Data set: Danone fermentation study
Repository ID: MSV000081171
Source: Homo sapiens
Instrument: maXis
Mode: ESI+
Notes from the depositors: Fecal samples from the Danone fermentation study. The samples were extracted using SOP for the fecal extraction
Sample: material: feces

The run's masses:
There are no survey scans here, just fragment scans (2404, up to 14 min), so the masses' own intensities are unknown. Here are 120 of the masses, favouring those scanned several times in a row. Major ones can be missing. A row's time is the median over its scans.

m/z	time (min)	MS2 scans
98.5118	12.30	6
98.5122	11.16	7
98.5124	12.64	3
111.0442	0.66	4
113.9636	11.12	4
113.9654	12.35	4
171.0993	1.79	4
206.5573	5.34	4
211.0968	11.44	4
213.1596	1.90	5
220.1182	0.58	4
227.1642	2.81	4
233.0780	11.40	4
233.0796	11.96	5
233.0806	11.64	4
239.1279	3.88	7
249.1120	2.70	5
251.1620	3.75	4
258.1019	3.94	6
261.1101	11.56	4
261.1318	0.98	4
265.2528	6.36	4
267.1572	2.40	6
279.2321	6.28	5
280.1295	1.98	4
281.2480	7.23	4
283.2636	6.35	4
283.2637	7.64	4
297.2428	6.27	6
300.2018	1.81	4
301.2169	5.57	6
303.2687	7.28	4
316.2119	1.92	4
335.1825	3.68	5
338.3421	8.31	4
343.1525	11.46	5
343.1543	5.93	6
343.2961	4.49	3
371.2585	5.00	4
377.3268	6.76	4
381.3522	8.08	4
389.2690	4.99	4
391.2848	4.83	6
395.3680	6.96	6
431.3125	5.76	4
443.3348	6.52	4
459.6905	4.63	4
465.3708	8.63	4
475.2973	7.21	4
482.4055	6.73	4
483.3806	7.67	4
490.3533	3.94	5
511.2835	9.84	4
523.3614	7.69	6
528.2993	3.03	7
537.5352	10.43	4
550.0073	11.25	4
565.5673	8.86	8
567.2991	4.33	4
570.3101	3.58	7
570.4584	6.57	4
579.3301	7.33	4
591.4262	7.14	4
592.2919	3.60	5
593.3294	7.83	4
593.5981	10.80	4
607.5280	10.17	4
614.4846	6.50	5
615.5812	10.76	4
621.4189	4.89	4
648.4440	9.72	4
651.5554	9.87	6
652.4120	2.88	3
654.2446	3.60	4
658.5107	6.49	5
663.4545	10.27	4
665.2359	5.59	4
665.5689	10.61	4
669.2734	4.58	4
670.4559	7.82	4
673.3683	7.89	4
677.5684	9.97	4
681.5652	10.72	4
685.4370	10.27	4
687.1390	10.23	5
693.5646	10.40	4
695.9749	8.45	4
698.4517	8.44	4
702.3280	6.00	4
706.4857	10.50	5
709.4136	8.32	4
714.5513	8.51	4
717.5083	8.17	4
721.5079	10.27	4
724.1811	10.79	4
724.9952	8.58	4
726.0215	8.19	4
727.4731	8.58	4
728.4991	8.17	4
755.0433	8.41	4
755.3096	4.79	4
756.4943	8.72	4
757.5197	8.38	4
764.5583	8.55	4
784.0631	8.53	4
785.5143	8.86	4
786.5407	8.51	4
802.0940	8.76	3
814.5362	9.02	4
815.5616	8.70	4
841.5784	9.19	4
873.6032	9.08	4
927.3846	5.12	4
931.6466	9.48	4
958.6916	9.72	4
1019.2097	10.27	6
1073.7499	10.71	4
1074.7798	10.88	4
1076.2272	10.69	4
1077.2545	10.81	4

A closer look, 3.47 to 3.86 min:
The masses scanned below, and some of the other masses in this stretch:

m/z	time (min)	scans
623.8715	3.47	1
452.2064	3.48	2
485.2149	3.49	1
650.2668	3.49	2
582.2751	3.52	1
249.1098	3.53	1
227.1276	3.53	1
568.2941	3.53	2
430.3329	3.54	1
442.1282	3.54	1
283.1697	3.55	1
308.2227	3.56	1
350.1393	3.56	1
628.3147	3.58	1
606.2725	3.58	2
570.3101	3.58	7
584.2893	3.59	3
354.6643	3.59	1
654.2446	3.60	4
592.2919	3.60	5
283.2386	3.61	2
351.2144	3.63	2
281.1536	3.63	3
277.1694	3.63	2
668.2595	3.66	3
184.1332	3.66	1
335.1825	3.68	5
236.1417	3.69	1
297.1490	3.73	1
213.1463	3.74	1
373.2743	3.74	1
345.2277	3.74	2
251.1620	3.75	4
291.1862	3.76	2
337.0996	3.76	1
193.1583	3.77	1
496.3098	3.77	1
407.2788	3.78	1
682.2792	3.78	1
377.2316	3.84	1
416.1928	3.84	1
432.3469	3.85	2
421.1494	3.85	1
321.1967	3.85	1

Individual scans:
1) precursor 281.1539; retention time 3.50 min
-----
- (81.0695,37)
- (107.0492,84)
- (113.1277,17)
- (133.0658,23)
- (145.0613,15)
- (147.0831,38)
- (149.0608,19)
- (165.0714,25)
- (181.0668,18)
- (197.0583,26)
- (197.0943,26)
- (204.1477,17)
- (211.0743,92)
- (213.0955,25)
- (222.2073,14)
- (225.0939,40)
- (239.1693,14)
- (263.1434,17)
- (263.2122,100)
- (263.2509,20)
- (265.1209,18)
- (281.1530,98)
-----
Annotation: Tentative composition C19H21O2+.

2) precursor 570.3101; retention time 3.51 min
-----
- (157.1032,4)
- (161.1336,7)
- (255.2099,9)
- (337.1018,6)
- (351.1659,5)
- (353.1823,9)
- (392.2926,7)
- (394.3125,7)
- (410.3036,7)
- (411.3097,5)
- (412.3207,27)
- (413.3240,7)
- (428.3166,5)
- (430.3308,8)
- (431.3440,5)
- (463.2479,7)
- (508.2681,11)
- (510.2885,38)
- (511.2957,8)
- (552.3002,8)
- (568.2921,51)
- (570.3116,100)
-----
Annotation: C29H48NO8S+; most likely C29H47NO8S as [M+H]+. No structure assigned.
Peak assignments:
255.2099 C19H27+
353.1823 C18H27NO6+•
392.2926 C24H40O4+•
394.3125 C24H44NOS+
410.3036 C24H42O5+•
411.3097 C24H43O5+
412.3207 C27H42NO2+
428.3166 C27H42NO3+
430.3308 C27H44NO3+
510.2885 C27H44NO6S+ loss of C2H4O2
511.2957 C27H45NO6S+•
552.3002 C29H46NO7S+ loss of H2O
570.3116 precursor

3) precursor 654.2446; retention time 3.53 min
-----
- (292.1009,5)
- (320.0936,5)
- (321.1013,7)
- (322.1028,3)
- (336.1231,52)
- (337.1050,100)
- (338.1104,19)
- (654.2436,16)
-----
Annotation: Candidate ion formulas, none certain: C36H36N3O9+ 0.19.

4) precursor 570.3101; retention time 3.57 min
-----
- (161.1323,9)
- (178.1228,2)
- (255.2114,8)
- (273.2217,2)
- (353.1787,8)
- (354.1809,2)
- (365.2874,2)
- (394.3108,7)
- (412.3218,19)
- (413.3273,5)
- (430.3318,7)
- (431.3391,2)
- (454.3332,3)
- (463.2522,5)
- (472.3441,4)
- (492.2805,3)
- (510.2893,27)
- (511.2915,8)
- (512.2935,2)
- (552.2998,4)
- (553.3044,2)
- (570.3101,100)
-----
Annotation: C29H48NO8S+; most likely C29H47NO8S as [M+H]+. No structure assigned.
Peak assignments:
161.1323 C12H17+
178.1228 C11H16NO+
255.2114 C19H27+
273.2217 C19H29O+
353.1787 C19H29O4S+
365.2874 C23H41OS+
394.3108 C27H40NO+
412.3218 C27H42NO2+
430.3318 C27H44NO3+
463.2522 C26H39O5S+
510.2893 C27H44NO6S+ loss of C2H4O2
552.2998 C29H46NO7S+ loss of H2O
570.3101 precursor

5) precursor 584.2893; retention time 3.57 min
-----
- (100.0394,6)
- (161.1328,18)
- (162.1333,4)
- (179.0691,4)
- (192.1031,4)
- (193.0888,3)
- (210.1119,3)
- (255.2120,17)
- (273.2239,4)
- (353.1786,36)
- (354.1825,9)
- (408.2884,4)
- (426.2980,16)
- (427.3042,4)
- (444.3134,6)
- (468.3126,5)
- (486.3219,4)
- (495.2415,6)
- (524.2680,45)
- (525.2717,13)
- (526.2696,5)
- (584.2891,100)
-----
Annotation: Neutral losses: C2H4O2 to 524.2680. Fragments with one fitting formula: 161.1328 C12H17+, 100.0394 C4H6NO2+.

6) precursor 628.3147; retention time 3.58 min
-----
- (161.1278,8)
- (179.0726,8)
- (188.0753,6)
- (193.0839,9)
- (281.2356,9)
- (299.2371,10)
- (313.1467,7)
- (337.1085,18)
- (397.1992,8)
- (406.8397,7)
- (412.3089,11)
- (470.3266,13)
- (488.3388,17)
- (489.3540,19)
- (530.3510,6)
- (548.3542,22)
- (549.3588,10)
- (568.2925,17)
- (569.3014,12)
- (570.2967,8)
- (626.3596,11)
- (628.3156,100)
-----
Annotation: Neutral losses: C2H4O2 to 568.2925.

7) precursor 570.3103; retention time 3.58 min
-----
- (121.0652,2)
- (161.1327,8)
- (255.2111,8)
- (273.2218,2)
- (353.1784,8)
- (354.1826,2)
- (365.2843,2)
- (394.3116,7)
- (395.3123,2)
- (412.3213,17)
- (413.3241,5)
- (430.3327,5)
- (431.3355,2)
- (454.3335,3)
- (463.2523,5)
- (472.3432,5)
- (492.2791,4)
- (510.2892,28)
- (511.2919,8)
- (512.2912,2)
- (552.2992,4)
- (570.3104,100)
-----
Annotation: C29H48NO8S+; most likely C29H47NO8S as [M+H]+. No structure assigned. Class: Steroids and steroid derivatives.
Peak assignments:
121.0652 C8H9O+
161.1327 C12H17+
255.2111 C19H27+
273.2218 C19H29O+
353.1784 C19H29O4S+
365.2843 C26H37O+
412.3213 C27H42NO2+
454.3335 C26H48NO3S+
463.2523 C26H39O5S+
472.3432 C29H46NO4+ loss of H2O4S
492.2791 C27H42NO5S+ loss of C2H6O3
510.2892 C27H44NO6S+ loss of C2H4O2
552.2992 C29H46NO7S+ loss of H2O
570.3104 precursor

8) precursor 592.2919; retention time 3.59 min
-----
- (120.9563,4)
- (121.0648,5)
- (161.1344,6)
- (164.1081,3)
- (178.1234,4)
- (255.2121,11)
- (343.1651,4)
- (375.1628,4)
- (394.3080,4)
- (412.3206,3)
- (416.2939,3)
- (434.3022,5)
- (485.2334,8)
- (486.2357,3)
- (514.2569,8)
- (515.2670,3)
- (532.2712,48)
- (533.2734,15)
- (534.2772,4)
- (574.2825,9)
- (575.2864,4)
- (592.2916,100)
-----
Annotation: Appears at about the same time as scan 2, and the two masses fit one molecule, C29H47NO8S, as [M+H]+ there and [M+Na]+ here. So this ion is probably C29H47NNaO8S+.
Peak assignments:
121.0648 C8H9O+
178.1234 C11H16NO+
375.1628 C21H27O4S+
394.3080 C25H41NNaO+
412.3206 C27H42NO2+
434.3022 C27H41NNaO2+
485.2334 C26H38NaO5S+
515.2670 C26H43O8S+ loss of C3H4NNa
532.2712 C27H43NNaO6S+ loss of C2H4O2
592.2916 precursor

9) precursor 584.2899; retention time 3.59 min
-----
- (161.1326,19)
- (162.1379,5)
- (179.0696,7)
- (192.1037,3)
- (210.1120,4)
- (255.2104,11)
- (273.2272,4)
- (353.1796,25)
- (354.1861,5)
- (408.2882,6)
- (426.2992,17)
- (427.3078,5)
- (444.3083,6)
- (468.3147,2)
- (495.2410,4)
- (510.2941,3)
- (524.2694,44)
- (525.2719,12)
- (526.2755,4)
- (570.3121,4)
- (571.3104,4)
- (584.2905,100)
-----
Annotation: Neutral losses: C2H4O2 to 524.2694. Fragments with one fitting formula: 161.1326 C12H17+.

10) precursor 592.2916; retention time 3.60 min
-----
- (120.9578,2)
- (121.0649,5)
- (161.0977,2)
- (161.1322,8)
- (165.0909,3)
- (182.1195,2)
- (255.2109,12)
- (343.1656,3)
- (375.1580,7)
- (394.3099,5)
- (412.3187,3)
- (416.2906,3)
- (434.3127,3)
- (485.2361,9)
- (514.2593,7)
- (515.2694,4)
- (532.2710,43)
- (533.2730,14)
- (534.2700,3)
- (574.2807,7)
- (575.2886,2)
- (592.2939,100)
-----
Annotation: Appears at about the same time as scan 2, and together they fit one molecule, C29H47NO8S, as [M+H]+ there and [M+Na]+ here. That would make the ion C29H47NNaO8S+.
Peak assignments:
121.0649 C8H9O+
161.1322 C12H17+
165.0909 C10H13O2+
255.2109 C19H27+
394.3099 C27H40NO+
412.3187 C25H43NNaO2+
485.2361 C28H37O5S+
514.2593 C27H41NNaO5S+ loss of C2H6O3
532.2710 C27H43NNaO6S+ loss of C2H4O2
574.2807 C29H45NNaO7S+ loss of H2O
592.2939 precursor

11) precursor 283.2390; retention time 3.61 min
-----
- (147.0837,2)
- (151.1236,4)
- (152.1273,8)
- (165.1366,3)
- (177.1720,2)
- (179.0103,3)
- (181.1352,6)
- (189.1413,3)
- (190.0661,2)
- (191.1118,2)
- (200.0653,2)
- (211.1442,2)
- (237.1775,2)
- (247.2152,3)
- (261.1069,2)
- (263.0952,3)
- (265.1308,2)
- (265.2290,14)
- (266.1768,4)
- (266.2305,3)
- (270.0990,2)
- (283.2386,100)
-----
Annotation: Tentative composition C16H31N2O2+. A better scan would help confirm this.

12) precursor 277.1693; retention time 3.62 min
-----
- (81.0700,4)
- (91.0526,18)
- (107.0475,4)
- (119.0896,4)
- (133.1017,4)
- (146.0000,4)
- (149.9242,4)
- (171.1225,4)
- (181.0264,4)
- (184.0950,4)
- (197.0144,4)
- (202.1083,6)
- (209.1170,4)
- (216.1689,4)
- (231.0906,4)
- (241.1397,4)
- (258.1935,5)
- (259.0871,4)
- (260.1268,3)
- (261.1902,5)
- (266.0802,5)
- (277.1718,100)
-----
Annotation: Fragments with one fitting formula: 81.0700 C6H9+.

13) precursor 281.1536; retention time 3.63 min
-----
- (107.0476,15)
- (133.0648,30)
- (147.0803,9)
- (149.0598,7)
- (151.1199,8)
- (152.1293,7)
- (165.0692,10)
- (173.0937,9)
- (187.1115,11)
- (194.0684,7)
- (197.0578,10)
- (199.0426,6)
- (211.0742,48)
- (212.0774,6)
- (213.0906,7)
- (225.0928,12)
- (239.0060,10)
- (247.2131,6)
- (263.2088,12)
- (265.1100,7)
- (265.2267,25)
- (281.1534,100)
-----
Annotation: Tentative composition C19H21O2+.

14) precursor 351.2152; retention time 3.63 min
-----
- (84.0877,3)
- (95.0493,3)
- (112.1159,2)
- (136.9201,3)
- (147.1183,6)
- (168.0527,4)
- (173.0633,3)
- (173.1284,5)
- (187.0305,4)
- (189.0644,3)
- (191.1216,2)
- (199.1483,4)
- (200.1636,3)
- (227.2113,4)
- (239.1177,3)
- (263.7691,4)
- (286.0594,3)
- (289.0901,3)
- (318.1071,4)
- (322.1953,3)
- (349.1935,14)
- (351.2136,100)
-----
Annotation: Tentative composition C18H32NaO5+. A better scan would help confirm this.

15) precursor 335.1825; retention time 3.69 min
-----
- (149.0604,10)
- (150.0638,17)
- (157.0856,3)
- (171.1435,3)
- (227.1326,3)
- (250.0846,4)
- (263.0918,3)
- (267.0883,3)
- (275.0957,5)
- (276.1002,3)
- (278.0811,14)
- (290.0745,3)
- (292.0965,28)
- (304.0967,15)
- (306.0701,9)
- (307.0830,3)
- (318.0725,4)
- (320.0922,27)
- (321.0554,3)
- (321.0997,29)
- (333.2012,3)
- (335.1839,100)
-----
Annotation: Tentative composition C17H28NaO5+. This ion alone may not settle the call.

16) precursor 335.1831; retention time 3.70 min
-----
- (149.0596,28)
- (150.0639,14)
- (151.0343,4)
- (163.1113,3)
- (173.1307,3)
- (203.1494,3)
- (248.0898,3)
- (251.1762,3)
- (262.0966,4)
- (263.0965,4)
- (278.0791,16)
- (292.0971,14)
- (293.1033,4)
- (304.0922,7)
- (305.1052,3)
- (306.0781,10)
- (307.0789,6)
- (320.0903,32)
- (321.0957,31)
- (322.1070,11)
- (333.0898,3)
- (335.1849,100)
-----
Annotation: Neutral losses: C6H10O5 to 173.1307. Fragments with one fitting formula: 163.1113 C11H15O+.

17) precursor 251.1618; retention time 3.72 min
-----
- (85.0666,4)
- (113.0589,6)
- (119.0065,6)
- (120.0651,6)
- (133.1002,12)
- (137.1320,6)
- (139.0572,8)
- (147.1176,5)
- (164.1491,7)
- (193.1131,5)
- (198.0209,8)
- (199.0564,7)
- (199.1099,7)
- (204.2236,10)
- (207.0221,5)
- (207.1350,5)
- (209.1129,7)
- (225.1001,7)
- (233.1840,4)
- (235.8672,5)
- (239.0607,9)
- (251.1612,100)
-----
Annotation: Tentative composition C13H24NaO3+. A better scan would help confirm this.

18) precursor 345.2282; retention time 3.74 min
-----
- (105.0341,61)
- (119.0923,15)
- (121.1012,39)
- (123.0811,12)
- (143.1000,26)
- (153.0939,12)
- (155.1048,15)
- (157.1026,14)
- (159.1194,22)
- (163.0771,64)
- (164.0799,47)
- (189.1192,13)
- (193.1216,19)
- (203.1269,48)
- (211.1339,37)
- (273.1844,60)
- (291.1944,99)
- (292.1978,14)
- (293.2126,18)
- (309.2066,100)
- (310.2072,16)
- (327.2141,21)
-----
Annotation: C18H33O6+; most likely C18H32O6 as [M+H]+. No structure assigned. A better scan would help confirm this.
Peak assignments:
105.0341 C7H5O+
121.1012 C9H13+
123.0811 C8H11O+
203.1269 C10H19O4+
273.1844 C18H25O2+
291.1944 C18H27O3+ loss of 3 H2O
309.2066 C18H29O4+ loss of 2 H2O
Candidates for C18H32O6 [M+H]+, with the chance of each:
delta14-9-PhytoF, CCC(O)C=CC(O)C1CC(O)C(CCCCCCCC(=O)O)O1: 16%
delta14-10-PhytoF, CCC(O)C=CC1OC(C(O)CCCCCCCC(=O)O)CC1O: 10%
something else: 74%

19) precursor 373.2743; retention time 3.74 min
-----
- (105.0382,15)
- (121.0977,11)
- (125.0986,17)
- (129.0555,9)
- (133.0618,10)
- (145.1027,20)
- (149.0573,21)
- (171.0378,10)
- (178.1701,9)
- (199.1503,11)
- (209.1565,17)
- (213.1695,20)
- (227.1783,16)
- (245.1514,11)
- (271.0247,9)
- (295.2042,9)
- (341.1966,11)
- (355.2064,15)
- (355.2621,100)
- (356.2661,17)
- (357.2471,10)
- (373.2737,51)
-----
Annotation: Ion formula C24H37O3+; adduct and structure open. Much of the strong signal is not assigned to this ion.

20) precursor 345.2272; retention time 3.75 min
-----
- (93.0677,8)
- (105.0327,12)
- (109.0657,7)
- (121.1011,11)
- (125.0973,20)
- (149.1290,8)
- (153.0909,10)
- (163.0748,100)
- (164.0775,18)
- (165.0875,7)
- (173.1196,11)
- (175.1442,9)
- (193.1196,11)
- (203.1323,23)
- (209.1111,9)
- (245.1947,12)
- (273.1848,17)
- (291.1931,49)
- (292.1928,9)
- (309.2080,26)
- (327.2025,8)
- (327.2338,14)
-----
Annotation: C18H33O6+; most likely C18H32O6 as [M+H]+. No structure assigned.

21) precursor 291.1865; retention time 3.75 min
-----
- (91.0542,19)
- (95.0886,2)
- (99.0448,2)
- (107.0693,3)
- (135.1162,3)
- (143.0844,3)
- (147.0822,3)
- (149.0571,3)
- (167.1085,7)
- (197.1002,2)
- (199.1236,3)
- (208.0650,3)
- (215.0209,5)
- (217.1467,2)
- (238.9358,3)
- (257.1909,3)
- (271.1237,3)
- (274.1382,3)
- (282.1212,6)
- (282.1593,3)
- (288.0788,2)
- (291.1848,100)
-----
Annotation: Tentative composition C20H23N2+. A better scan would help confirm this.

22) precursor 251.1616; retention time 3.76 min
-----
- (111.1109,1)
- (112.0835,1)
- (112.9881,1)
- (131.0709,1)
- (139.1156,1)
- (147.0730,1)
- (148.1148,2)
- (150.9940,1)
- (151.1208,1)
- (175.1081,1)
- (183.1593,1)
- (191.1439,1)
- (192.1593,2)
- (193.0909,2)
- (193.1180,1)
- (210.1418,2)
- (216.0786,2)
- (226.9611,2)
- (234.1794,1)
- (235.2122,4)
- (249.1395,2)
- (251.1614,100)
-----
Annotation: Tentative composition C13H24NaO3+. A better scan would help confirm this.

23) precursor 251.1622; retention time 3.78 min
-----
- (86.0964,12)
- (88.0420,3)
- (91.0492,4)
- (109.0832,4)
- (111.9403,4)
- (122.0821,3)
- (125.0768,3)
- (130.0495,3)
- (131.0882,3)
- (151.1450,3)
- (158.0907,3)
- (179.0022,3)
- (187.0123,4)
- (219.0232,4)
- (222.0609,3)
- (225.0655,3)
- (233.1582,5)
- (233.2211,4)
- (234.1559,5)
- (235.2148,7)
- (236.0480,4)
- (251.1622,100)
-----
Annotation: Fragments with one fitting formula: 86.0964 C5H12N+.

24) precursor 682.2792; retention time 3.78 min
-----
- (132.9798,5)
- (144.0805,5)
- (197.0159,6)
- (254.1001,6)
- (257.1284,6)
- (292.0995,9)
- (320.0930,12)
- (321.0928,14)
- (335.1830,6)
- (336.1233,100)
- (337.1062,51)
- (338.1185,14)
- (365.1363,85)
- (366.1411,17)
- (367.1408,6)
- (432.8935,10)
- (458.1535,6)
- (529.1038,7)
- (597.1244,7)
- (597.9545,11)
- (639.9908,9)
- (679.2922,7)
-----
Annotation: Candidate ion formulas, none certain: C35H44N3O9S+ 0.10. Fragments with one fitting formula: 144.0805 C10H10N+.

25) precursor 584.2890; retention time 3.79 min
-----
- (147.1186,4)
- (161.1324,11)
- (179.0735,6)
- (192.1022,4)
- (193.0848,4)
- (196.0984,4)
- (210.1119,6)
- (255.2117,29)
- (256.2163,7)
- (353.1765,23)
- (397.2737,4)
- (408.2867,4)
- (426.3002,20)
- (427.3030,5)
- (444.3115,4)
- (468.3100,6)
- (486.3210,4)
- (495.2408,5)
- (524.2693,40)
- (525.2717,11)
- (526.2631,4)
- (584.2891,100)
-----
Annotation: Fragments with one fitting formula: 161.1324 C12H17+.

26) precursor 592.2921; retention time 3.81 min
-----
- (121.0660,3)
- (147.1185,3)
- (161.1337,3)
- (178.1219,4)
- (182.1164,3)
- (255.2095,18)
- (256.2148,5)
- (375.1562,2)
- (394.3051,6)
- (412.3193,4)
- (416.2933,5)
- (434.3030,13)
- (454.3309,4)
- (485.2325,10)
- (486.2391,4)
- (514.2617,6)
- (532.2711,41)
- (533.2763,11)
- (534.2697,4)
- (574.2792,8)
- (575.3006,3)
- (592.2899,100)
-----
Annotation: This mass peaks at the same time as that of scan 2, and the two masses fit one molecule, C29H47NO8S, as [M+H]+ there and [M+Na]+ here. That would make the ion C29H47NNaO8S+.
Peak assignments:
178.1219 C11H16NO+
412.3193 C25H43NNaO2+
434.3030 C27H41NNaO2+
485.2325 C26H38NaO5S+
514.2617 C29H40NO5S+
532.2711 C27H43NNaO6S+ loss of C2H4O2
574.2792 C29H45NNaO7S+ loss of H2O
592.2899 precursor

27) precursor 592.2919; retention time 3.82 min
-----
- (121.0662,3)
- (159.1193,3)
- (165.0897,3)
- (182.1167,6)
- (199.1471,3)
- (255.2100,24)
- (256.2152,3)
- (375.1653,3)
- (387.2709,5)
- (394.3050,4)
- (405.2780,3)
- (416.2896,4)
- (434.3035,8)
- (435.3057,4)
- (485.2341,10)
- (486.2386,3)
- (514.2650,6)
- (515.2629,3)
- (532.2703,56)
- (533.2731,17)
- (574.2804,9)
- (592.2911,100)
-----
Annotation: This mass peaks at the same time as that of scan 2, and together they fit one molecule, C29H47NO8S, as [M+H]+ there and [M+Na]+ here. That would make the ion C29H47NNaO8S+.
Peak assignments:
159.1193 C9H19S+
182.1167 C10H16NO2+
199.1471 C15H19+
255.2100 C19H27+
405.2780 C28H37O2+
434.3035 C27H41NNaO2+
532.2703 C27H43NNaO6S+ loss of C2H4O2
574.2804 C29H45NNaO7S+ loss of H2O
592.2911 precursor

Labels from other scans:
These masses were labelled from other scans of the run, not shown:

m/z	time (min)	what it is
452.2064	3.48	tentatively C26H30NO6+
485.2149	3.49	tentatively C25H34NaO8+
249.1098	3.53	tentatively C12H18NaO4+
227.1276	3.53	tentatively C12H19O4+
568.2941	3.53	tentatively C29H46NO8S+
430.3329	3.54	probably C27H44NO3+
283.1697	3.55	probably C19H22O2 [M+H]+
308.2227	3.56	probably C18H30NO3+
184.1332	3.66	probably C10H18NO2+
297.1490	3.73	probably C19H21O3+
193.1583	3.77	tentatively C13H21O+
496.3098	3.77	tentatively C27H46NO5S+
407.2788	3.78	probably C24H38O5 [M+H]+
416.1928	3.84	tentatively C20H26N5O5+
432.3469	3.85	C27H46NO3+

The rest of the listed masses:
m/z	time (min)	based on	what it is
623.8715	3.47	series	likely an ethoxylated polymer, in a series 44.026 Da apart in neutral mass
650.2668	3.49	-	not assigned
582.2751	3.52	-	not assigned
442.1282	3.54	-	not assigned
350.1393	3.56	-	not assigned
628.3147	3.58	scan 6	not assigned
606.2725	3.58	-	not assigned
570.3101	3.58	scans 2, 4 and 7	probably C29H47NO8S [M+H]+
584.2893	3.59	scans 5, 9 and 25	not assigned
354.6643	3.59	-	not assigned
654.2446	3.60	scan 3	not assigned
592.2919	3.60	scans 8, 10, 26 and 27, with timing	probably [M+Na]+ of the molecule that gives 570.3101 (C29H47NO8S)
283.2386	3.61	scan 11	tentatively C16H31N2O2+
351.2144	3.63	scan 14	tentatively C18H32NaO5+
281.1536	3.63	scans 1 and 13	tentatively C19H21O2+
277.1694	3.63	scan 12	not assigned
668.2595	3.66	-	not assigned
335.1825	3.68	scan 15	tentatively C17H28NaO5+
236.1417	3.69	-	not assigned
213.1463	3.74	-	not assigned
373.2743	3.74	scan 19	probably C24H37O3+ (the spectrum may be mixed)
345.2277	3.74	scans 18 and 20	probably C18H32O6 [M+H]+
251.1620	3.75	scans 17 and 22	tentatively C13H24NaO3+
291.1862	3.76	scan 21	tentatively C20H23N2+
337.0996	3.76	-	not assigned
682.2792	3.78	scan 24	not assigned
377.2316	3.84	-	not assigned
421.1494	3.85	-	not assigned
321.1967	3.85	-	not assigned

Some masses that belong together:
- At 3.58 min, 2 masses probably come from one molecule, C29H47NO8S: 570.3101 [M+H]+ and 592.2919 [M+Na]+.